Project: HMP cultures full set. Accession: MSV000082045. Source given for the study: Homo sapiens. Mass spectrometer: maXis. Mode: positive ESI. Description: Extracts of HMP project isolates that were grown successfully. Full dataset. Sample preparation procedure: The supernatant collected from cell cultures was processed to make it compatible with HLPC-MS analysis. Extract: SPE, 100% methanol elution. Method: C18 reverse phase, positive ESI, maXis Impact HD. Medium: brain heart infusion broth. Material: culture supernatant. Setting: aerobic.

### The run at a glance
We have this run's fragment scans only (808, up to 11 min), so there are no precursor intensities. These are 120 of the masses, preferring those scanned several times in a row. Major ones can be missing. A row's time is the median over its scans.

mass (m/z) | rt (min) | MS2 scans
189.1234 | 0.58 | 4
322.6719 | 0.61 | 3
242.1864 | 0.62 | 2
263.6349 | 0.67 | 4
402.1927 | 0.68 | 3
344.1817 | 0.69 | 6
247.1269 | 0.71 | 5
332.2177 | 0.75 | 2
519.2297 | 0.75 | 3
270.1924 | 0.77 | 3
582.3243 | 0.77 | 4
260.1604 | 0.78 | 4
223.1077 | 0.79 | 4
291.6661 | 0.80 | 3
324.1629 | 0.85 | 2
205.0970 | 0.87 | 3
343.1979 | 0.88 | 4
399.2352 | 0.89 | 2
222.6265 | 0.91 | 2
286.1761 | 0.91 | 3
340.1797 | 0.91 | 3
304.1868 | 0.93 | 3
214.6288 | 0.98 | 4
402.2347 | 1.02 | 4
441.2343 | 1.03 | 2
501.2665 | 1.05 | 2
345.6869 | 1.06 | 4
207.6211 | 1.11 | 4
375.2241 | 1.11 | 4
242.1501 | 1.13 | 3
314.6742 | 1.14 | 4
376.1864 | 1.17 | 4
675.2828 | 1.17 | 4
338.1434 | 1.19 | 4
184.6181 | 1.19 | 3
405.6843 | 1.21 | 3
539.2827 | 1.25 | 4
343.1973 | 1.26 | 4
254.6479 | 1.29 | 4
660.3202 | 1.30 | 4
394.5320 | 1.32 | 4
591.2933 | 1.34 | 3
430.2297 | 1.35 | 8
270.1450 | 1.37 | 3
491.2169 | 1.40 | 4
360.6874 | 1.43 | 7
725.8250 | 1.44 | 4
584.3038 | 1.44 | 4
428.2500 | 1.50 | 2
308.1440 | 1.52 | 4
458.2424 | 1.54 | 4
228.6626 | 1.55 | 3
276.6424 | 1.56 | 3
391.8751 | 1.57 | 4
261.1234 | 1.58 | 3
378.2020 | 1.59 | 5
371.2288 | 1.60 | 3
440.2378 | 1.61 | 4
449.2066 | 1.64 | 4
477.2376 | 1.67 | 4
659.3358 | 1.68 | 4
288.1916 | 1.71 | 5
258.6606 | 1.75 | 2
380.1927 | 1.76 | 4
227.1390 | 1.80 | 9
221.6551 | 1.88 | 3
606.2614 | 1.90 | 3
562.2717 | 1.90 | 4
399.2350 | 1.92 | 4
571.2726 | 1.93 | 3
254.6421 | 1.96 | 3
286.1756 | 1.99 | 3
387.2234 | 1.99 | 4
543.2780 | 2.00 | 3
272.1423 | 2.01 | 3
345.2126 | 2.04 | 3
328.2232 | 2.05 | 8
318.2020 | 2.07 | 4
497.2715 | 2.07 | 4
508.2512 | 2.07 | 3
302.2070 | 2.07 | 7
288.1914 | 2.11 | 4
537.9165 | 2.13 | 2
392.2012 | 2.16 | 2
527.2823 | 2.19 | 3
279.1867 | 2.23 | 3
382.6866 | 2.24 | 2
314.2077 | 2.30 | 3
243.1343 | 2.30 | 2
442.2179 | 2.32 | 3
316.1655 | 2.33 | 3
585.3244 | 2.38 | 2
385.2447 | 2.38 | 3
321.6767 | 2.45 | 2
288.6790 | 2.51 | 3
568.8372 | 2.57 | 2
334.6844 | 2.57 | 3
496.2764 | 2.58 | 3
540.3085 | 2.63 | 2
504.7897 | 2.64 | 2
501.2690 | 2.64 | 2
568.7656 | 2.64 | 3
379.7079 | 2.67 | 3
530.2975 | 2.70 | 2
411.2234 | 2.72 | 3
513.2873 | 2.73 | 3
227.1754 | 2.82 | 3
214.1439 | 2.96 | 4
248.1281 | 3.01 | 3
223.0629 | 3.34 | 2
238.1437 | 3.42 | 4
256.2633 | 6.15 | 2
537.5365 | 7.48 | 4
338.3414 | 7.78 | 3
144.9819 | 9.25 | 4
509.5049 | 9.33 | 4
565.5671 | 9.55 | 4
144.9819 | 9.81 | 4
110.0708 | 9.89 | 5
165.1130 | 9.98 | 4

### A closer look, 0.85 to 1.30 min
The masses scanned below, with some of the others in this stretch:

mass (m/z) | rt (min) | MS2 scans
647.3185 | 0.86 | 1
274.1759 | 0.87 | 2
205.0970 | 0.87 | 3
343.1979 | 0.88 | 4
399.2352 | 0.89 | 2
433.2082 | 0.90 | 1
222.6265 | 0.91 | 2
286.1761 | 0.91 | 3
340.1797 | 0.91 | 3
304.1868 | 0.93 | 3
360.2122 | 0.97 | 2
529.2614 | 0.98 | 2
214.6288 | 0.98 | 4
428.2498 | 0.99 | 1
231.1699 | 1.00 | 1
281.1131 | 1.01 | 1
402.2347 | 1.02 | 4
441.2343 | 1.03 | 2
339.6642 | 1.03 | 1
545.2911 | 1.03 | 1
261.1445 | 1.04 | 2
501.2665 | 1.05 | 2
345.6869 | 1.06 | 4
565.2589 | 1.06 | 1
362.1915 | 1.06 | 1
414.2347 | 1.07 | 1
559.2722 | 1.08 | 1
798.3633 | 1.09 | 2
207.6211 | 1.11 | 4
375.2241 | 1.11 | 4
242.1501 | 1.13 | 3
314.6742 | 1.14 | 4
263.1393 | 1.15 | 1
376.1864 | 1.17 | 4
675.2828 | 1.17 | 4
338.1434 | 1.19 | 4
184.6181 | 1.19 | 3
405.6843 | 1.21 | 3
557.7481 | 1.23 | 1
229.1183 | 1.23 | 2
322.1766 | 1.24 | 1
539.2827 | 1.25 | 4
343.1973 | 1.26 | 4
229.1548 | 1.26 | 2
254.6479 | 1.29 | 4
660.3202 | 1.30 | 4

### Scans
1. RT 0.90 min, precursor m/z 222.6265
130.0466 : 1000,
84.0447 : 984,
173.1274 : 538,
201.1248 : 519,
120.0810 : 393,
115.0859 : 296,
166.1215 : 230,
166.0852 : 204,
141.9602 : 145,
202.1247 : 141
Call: Unassigned.

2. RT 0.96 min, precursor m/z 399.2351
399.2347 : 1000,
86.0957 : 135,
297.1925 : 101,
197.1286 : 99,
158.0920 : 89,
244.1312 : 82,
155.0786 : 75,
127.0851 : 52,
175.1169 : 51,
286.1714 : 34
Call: Ion C17H31N6O5+, likely [M+H]+ of C17H30N6O5; structure open. This scan alone may not settle the call.
Structure candidates for C17H30N6O5 [M+H]+, most likely first:
- CC(C)CC(NC(=O)C1CCC(=O)N1)C(=O)NC(CCCN=C(N)N)C(=O)O 12%
- Pyroglutamylisoleucylarginine, CCC(C)C(NC(=O)C1CCC(=O)N1)C(=O)NC(CCCN=C(N)N)C(=O)O 5%
- not listed 83%
Annotated peaks:
- m/z 399.2347 C17H31N6O5+ (precursor)
- m/z 197.1286 C10H17N2O2+
- m/z 158.0920 C6H12N3O2+
- m/z 155.0786 C5H9N5O+•
- m/z 86.0957 C5H12N+

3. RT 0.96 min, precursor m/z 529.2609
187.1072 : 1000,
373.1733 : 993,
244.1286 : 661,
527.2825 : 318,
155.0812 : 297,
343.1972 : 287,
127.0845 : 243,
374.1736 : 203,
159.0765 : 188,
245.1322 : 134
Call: Ion C22H37N6O9+, likely [M+H]+ of C22H36N6O9; structure open.
Annotated peaks:
- m/z 244.1286 C10H18N3O4+
- m/z 187.1072 C8H15N2O3+
- m/z 159.0765 C6H11N2O3+
- m/z 155.0812 C7H11N2O2+

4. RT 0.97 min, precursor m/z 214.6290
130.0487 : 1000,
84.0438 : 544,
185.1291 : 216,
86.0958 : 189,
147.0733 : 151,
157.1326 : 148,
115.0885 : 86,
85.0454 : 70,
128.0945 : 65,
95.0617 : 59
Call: Not annotated.

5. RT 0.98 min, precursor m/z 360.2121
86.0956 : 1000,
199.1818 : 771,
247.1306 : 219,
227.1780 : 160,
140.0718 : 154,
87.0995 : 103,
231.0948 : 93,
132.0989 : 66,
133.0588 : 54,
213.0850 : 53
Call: Ion C16H30N3O6+, likely [M+H]+ of C16H29N3O6; structure open. This scan alone may not settle the call.
Structure candidates for C16H29N3O6 [M+H]+, most likely first:
- Ile-Ile-Asp, CCC(C)C(N)C(=O)NC(C(=O)NC(CC(=O)O)C(=O)O)C(C)CC 10%
- Ile-Leu-Asp, CCC(C)C(N)C(=O)NC(CC(C)C)C(=O)NC(CC(=O)O)C(=O)O 8%
- Leu-Ile-Asp, CCC(C)C(NC(=O)C(N)CC(C)C)C(=O)NC(CC(=O)O)C(=O)O 8%
- Leu-Leu-Asp, CC(C)CC(N)C(=O)NC(CC(C)C)C(=O)NC(CC(=O)O)C(=O)O 6%
- not listed 68%
Annotated peaks:
- m/z 213.0850 C9H13N2O4+
- m/z 86.0956 C5H12N+

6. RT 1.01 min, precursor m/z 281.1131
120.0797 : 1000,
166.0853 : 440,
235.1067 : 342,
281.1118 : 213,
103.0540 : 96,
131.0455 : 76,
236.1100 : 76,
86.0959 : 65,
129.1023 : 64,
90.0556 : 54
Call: Likely Asp-Phe, NC(CC(=O)O)C(=O)NC(Cc1ccccc1)C(=O)O or a close isomer (C13H16N2O5, [M+H]+).
Annotated peaks:
- m/z 281.1118 C13H17N2O5+ (precursor)
- m/z 235.1067 C12H15N2O3+
- m/z 166.0853 C9H12NO2+
- m/z 131.0455 C4H7N2O3+
- m/z 129.1023 C6H13N2O+
- m/z 120.0797 C8H10N+
- m/z 103.0540 C8H7+
- m/z 90.0556 C3H8NO2+
- m/z 86.0959 C5H12N+

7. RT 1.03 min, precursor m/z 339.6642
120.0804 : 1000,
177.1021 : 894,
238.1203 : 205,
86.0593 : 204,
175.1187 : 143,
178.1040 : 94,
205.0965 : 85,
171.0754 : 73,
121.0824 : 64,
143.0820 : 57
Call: Low-mass fragments fit 120.0804 C8H10N+, 86.0593 C4H8NO+. Commonly read as 120.0804 (phenylalanine immonium), though other structures fit.

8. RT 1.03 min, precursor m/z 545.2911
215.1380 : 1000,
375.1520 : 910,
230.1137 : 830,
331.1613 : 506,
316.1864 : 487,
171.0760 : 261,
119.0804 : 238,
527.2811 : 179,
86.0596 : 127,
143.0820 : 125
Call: Ion C23H41N6O9+, likely [M+H]+ of C23H40N6O9; structure open.
Structure candidates for C23H40N6O9 [M+H]+, most likely first:
- CC(C)C(NC(=O)C1CCCN1C(=O)C(NC(=O)C(CCC(N)=O)NC(=O)C(N)C(C)O)C(C)O)C(=O)O (in silico) 12%
- not listed 88%
Annotated peaks:
- m/z 527.2811 C23H39N6O8+
- m/z 375.1520 C14H23N4O8+
- m/z 331.1613 C13H23N4O6+
- m/z 316.1864 C14H26N3O5+
- m/z 230.1137 C9H16N3O4+
- m/z 215.1380 C10H19N2O3+
- m/z 171.0760 C7H11N2O3+
- m/z 143.0820 C6H11N2O2+
- m/z 119.0804 C4H11N2O2+
- m/z 86.0596 C4H8NO+

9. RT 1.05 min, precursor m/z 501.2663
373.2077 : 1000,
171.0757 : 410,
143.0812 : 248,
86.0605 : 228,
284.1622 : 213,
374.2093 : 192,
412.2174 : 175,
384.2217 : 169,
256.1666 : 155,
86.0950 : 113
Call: Ion C21H37N6O8+, likely [M+H]+ of C21H36N6O8; structure open.
Annotated peaks:
- m/z 412.2174 C18H30N5O6+
- m/z 384.2217 C17H30N5O5+
- m/z 373.2077 C16H29N4O6+
- m/z 284.1622 C18H22NO2+
- m/z 171.0757 C7H11N2O3+
- m/z 143.0812 C6H11N2O2+
- m/z 86.0950 C5H12N+
- m/z 86.0605 C4H8NO+

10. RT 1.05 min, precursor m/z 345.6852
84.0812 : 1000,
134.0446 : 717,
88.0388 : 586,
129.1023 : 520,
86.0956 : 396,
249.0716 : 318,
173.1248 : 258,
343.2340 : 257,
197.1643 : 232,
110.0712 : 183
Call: Low-mass fragments fit 88.0388 C3H6NO2+, 86.0956 C5H12N+, 84.0812 C5H10N+. Commonly read as 86.0956 (leucine or isoleucine immonium), 84.0812 (lysine or pipecolate immonium), though other structures fit.

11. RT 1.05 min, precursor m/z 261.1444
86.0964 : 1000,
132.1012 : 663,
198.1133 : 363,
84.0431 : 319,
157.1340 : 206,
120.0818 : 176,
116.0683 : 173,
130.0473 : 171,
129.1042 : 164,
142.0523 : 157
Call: Tentatively gamma-Glutamylleucine, CC(C)CC(NC(=O)CCC(N)C(=O)O)C(=O)O or a related isomer (C11H20N2O5, [M+H]+). Likely class: Carboxylic acids and derivatives.
Structure candidates for C11H20N2O5 [M+H]+, most likely first:
- gamma-Glutamylleucine, CC(C)CC(NC(=O)CCC(N)C(=O)O)C(=O)O 34%
- gamma-Glu-Ile, CCC(C)C(NC(=O)CCC(N)C(=O)O)C(=O)O 24%
- Glu-Leu, CC(C)CC(NC(=O)C(N)CCC(=O)O)C(=O)O 4%
- not listed 38%
Annotated peaks:
- m/z 198.1133 C10H16NO3+
- m/z 157.1340 C8H17N2O+
- m/z 142.0523 C9H6N2+•
- m/z 132.1012 C6H14NO2+
- m/z 86.0964 C5H12N+
- m/z 84.0431 C4H6NO+

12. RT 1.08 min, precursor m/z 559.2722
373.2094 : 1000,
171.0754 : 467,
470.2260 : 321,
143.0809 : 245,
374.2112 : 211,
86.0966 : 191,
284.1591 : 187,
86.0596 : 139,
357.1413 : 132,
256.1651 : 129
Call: Ion C23H39N6O10+, likely [M+H]+ of C23H38N6O10; structure open. This scan alone may not settle the call.
Annotated peaks:
- m/z 357.1413 C14H21N4O7+
- m/z 284.1591 C13H22N3O4+
- m/z 256.1651 C12H22N3O3+
- m/z 171.0754 C7H11N2O3+
- m/z 143.0809 C6H11N2O2+
- m/z 86.0966 C5H12N+
- m/z 86.0596 C4H8NO+

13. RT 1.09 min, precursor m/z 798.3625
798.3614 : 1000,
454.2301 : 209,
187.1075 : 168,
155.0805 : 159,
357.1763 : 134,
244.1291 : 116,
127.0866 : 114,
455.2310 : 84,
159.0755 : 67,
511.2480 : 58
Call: Ion C33H52N9O14+, likely [M+H]+ of C33H51N9O14; structure open.
Annotated peaks:
- m/z 798.3614 C33H52N9O14+ (precursor)
- m/z 187.1075 C8H15N2O3+
- m/z 159.0755 C6H11N2O3+
- m/z 155.0805 C7H11N2O2+
- m/z 127.0866 C6H11N2O+

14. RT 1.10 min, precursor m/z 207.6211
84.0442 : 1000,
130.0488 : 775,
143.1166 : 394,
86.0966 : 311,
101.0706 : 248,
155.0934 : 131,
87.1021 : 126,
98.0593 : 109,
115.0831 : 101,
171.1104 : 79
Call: Unassigned.

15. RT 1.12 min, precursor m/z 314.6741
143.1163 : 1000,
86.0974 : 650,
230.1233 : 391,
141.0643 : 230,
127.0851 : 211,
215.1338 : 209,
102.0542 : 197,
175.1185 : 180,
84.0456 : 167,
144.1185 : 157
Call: Low-mass fragments fit 102.0542 C4H8NO2+, 86.0974 C5H12N+. Commonly read as 86.0974 (leucine or isoleucine immonium), though other structures fit.

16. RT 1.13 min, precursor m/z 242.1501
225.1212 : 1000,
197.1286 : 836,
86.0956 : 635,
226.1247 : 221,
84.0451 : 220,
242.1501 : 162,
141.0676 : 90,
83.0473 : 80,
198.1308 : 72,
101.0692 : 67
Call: Tentatively CC(C)CC1NC(=O)C(CCC(N)=O)NC1=O or a related isomer (C11H19N3O3, [M+H]+). Likely class: Carboxylic acids and derivatives.
Annotated peaks:
- m/z 242.1501 C11H20N3O3+ (precursor)
- m/z 225.1212 C11H17N2O3+
- m/z 197.1286 C10H17N2O2+
- m/z 86.0956 C5H12N+
- m/z 84.0451 C4H6NO+

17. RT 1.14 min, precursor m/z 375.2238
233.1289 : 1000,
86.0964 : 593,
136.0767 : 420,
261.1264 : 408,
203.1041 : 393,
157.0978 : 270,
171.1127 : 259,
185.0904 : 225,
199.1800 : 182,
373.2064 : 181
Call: Ion C16H31N4O6+, likely [M+H]+ of C16H30N4O6; structure open. Likely class: Polypeptides. This scan alone may not settle the call.
Annotated peaks:
- m/z 233.1289 C13H17N2O2+
- m/z 203.1041 C11H13N3O+•
- m/z 199.1800 C11H23N2O+
- m/z 185.0904 C8H13N2O3+
- m/z 171.1127 C8H15N2O2+
- m/z 157.0978 C7H13N2O2+
- m/z 86.0964 C5H12N+

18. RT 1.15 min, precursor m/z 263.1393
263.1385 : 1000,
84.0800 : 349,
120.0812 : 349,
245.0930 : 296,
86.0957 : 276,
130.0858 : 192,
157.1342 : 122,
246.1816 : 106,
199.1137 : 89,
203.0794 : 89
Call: Ion C14H19N2O3+, likely [M+H]+ of C14H18N2O3; structure open.

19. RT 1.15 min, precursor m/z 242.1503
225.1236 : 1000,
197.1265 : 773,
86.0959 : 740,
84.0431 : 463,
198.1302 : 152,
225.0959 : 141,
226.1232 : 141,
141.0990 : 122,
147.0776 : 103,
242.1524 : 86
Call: Tentatively CC(C)CC1NC(=O)C(CCC(N)=O)NC1=O or a related isomer (C11H19N3O3, [M+H]+). Likely class: Carboxylic acids and derivatives.
Annotated peaks:
- m/z 225.1236 C11H17N2O3+
- m/z 197.1265 C10H17N2O2+
- m/z 147.0776 C8H9N3+•
- m/z 86.0959 C5H12N+
- m/z 84.0431 C4H6NO+

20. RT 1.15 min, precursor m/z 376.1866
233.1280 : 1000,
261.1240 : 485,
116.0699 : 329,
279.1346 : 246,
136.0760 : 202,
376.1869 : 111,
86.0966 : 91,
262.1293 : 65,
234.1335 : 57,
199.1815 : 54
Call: Likely Pro-Tyr-Pro, O=C(NC(Cc1ccc(O)cc1)C(=O)N1CCCC1C(=O)O)C1CCCN1 or a close isomer (C19H25N3O5, [M+H]+).
Annotated peaks:
- m/z 376.1869 C19H26N3O5+ (precursor)
- m/z 279.1346 C14H19N2O4+
- m/z 261.1240 C14H17N2O3+
- m/z 233.1280 C13H17N2O2+
- m/z 136.0760 C8H10NO+
- m/z 116.0699 C5H10NO2+
- m/z 86.0966 C5H12N+

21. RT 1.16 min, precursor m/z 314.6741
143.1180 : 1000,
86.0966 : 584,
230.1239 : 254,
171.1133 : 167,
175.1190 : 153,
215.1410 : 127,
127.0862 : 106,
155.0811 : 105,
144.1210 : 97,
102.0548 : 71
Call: Low-mass fragments fit 102.0548 C4H8NO2+, 86.0966 C5H12N+. Commonly read as 86.0966 (leucine or isoleucine immonium), though other structures fit.

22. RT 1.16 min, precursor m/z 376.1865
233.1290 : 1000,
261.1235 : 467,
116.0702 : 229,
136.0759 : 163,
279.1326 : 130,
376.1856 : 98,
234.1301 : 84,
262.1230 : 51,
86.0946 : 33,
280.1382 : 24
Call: Likely Pro-Tyr-Pro, O=C(NC(Cc1ccc(O)cc1)C(=O)N1CCCC1C(=O)O)C1CCCN1 or a close isomer (C19H25N3O5, [M+H]+).
Annotated peaks:
- m/z 376.1856 C19H26N3O5+ (precursor)
- m/z 279.1326 C14H19N2O4+
- m/z 262.1230 C18H16NO+
- m/z 261.1235 C14H17N2O3+
- m/z 233.1290 C13H17N2O2+
- m/z 136.0759 C8H10NO+
- m/z 116.0702 C5H10NO2+

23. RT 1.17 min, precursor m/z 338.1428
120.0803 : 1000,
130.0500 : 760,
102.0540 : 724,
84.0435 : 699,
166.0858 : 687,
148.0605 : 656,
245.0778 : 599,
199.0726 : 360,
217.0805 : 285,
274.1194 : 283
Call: Low-mass fragments fit 130.0500 C5H8NO3+, 120.0803 C8H10N+, 102.0540 C4H8NO2+. Commonly read as 120.0803 (phenylalanine immonium), though other structures fit.

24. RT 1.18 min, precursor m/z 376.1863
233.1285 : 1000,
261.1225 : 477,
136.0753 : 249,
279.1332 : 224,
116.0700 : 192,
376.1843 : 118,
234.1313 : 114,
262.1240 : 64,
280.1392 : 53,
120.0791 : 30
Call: Likely Pro-Tyr-Pro, O=C(NC(Cc1ccc(O)cc1)C(=O)N1CCCC1C(=O)O)C1CCCN1 or a close isomer (C19H25N3O5, [M+H]+).
Annotated peaks:
- m/z 376.1843 C19H26N3O5+ (precursor)
- m/z 279.1332 C14H19N2O4+
- m/z 261.1225 C14H17N2O3+
- m/z 233.1285 C13H17N2O2+
- m/z 136.0753 C8H10NO+
- m/z 116.0700 C5H10NO2+

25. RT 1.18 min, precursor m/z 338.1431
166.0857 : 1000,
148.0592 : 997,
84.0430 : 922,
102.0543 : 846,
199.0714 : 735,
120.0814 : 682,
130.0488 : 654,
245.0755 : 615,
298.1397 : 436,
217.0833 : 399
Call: Low-mass fragments fit 120.0814 C8H10N+, 102.0543 C4H8NO2+. Commonly read as 120.0814 (phenylalanine immonium), though other structures fit.

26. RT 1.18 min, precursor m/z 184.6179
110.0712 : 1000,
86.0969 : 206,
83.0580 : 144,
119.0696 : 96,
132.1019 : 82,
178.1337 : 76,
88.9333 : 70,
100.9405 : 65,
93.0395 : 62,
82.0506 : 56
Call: Not annotated.

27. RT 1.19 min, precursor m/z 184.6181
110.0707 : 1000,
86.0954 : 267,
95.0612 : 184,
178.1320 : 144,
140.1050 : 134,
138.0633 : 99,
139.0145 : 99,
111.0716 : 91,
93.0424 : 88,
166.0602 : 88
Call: Unassigned.

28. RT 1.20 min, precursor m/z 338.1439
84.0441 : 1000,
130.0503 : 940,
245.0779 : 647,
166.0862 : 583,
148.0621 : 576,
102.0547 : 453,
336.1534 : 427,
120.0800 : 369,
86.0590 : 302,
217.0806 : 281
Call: Low-mass fragments fit 120.0800 C8H10N+, 102.0547 C4H8NO2+, 86.0590 C4H8NO+, 84.0441 C4H6NO+. Commonly read as 120.0800 (phenylalanine immonium), 84.0441 (glutamate or glutamine fragment), though other structures fit.

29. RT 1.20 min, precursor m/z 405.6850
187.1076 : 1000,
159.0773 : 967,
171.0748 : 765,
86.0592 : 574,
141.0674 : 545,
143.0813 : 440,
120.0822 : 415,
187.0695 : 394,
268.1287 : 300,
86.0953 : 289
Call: Low-mass fragments fit 86.0953 C5H12N+, 86.0592 C4H8NO+. Commonly read as 86.0953 (leucine or isoleucine immonium), though other structures fit.

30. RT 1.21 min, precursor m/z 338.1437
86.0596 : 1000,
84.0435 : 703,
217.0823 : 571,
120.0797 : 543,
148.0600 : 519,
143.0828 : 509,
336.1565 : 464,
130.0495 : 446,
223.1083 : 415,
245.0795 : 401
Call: Low-mass fragments fit 130.0495 C5H8NO3+, 86.0596 C4H8NO+.

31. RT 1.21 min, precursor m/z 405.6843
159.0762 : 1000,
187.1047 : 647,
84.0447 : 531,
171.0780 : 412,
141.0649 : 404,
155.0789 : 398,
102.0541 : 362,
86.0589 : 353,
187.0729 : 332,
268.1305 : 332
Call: Low-mass fragments fit 102.0541 C4H8NO2+, 86.0589 C4H8NO+, 84.0447 C4H6NO+. Commonly read as 84.0447 (glutamate or glutamine fragment), though other structures fit.

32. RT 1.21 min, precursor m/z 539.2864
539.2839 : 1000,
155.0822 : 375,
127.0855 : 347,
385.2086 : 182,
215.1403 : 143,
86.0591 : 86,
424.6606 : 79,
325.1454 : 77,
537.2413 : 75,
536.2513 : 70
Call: Ion C24H39N6O8+, likely [M+H]+ of C24H38N6O8; structure open. Likely class: Polypeptides. This scan alone may not settle the call.
Structure candidates for C24H38N6O8 [M+H]+, most likely first:
- CC(C)C(NC(=O)C1CCCN1C(=O)CNC(=O)C1CC(O)CN1C(=O)C1CCCN1C(=O)CN)C(=O)O (in silico) 16%
- not listed 84%
Annotated peaks:
- m/z 539.2839 C24H39N6O8+ (precursor)
- m/z 325.1454 C9H21N6O7+
- m/z 215.1403 C13H17N3+•
- m/z 155.0822 C7H11N2O2+
- m/z 127.0855 C6H11N2O+
- m/z 86.0591 C4H8NO+

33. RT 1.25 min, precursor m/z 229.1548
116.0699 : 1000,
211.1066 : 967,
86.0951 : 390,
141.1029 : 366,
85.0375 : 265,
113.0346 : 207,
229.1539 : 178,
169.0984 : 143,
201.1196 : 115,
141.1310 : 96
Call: Tentatively H-Ile-Pro-OH, CCC(C)C(N)C(=O)N1CCCC1C(=O)O or a related isomer (C11H20N2O3, [M+H]+). Likely class: Carboxylic acids and derivatives. This scan alone may not settle the call.
Structure candidates for C11H20N2O3 [M+H]+, most likely first:
- H-Ile-Pro-OH, CCC(C)C(N)C(=O)N1CCCC1C(=O)O 17%
- Leucylproline, CC(C)CC(N)C(=O)N1CCCC1C(=O)O 5%
- not listed 78%
Annotated peaks:
- m/z 229.1539 C11H21N2O3+ (precursor)
- m/z 141.1029 C7H13N2O+
- m/z 116.0699 C5H10NO2+
- m/z 113.0346 C4H5N2O2+
- m/z 86.0951 C5H12N+

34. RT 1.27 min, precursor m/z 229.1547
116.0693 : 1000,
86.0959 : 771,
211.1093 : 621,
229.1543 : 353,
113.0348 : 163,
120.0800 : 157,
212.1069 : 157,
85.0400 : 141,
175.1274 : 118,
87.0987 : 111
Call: Tentatively H-Ile-Pro-OH, CCC(C)C(N)C(=O)N1CCCC1C(=O)O or a related isomer (C11H20N2O3, [M+H]+). Likely class: Carboxylic acids and derivatives.
Structure candidates for C11H20N2O3 [M+H]+, most likely first:
- H-Ile-Pro-OH, CCC(C)C(N)C(=O)N1CCCC1C(=O)O 21%
- Leucylproline, CC(C)CC(N)C(=O)N1CCCC1C(=O)O 6%
- not listed 73%
Annotated peaks:
- m/z 229.1543 C11H21N2O3+ (precursor)
- m/z 120.0800 C8H10N+
- m/z 116.0693 C5H10NO2+
- m/z 113.0348 C4H5N2O2+
- m/z 86.0959 C5H12N+
- m/z 85.0400 C3H5N2O+

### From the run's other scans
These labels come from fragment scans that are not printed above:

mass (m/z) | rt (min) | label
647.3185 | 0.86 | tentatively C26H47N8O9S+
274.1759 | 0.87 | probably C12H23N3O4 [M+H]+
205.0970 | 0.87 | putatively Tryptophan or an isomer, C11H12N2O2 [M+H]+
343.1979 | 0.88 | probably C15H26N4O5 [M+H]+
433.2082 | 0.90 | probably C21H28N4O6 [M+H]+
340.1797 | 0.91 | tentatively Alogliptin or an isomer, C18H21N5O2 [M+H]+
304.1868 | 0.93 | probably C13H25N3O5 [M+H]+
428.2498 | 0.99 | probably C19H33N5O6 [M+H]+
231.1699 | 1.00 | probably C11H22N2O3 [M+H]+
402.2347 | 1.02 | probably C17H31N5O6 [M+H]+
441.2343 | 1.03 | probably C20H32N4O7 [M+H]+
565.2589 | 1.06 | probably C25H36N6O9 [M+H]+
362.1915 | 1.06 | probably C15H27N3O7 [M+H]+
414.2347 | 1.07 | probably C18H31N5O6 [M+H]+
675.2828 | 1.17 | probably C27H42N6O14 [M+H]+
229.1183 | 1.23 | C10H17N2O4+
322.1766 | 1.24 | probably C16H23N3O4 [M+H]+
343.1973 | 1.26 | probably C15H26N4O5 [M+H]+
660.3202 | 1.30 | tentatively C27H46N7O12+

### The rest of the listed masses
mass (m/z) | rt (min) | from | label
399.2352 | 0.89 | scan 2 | probably C17H30N6O5 [M+H]+
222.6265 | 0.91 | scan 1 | no label
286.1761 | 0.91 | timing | probably [M+H-H2O]+ of the molecule that gives 304.1868 (C13H25N3O5)
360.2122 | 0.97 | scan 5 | probably C16H29N3O6 [M+H]+
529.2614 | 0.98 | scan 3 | probably C22H36N6O9 [M+H]+
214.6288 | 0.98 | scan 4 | no label
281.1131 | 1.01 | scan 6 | likely Asp-Phe or an isomer, C13H16N2O5 [M+H]+
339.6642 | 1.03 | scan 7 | no label
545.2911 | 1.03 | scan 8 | probably C23H40N6O9 [M+H]+
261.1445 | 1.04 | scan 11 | tentatively gamma-Glutamylleucine or an isomer, C11H20N2O5 [M+H]+
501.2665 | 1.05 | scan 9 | probably C21H36N6O8 [M+H]+
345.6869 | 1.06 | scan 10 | no label
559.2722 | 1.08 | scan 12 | probably C23H38N6O10 [M+H]+
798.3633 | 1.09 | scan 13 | probably C33H51N9O14 [M+H]+
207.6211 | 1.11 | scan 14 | no label
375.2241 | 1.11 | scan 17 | probably C16H30N4O6 [M+H]+
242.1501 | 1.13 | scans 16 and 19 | tentatively CC(C)CC1NC(=O)C(CCC(N)=O)NC1=O or an isomer, C11H19N3O3 [M+H]+
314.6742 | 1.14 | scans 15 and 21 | no label
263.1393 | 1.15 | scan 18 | probably C14H18N2O3 [M+H]+
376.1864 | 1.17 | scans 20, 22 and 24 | likely Pro-Tyr-Pro or an isomer, C19H25N3O5 [M+H]+
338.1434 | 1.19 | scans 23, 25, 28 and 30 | no label
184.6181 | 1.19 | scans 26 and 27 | no label
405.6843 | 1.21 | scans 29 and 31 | no label
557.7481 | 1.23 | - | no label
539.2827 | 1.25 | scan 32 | probably C24H38N6O8 [M+H]+
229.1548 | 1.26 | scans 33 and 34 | tentatively H-Ile-Pro-OH or an isomer, C11H20N2O3 [M+H]+
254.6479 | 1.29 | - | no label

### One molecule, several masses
- At 0.93 min, 2 masses probably come from one molecule, C13H25N3O5: 304.1868 [M+H]+ and 286.1761 [M+H-H2O]+.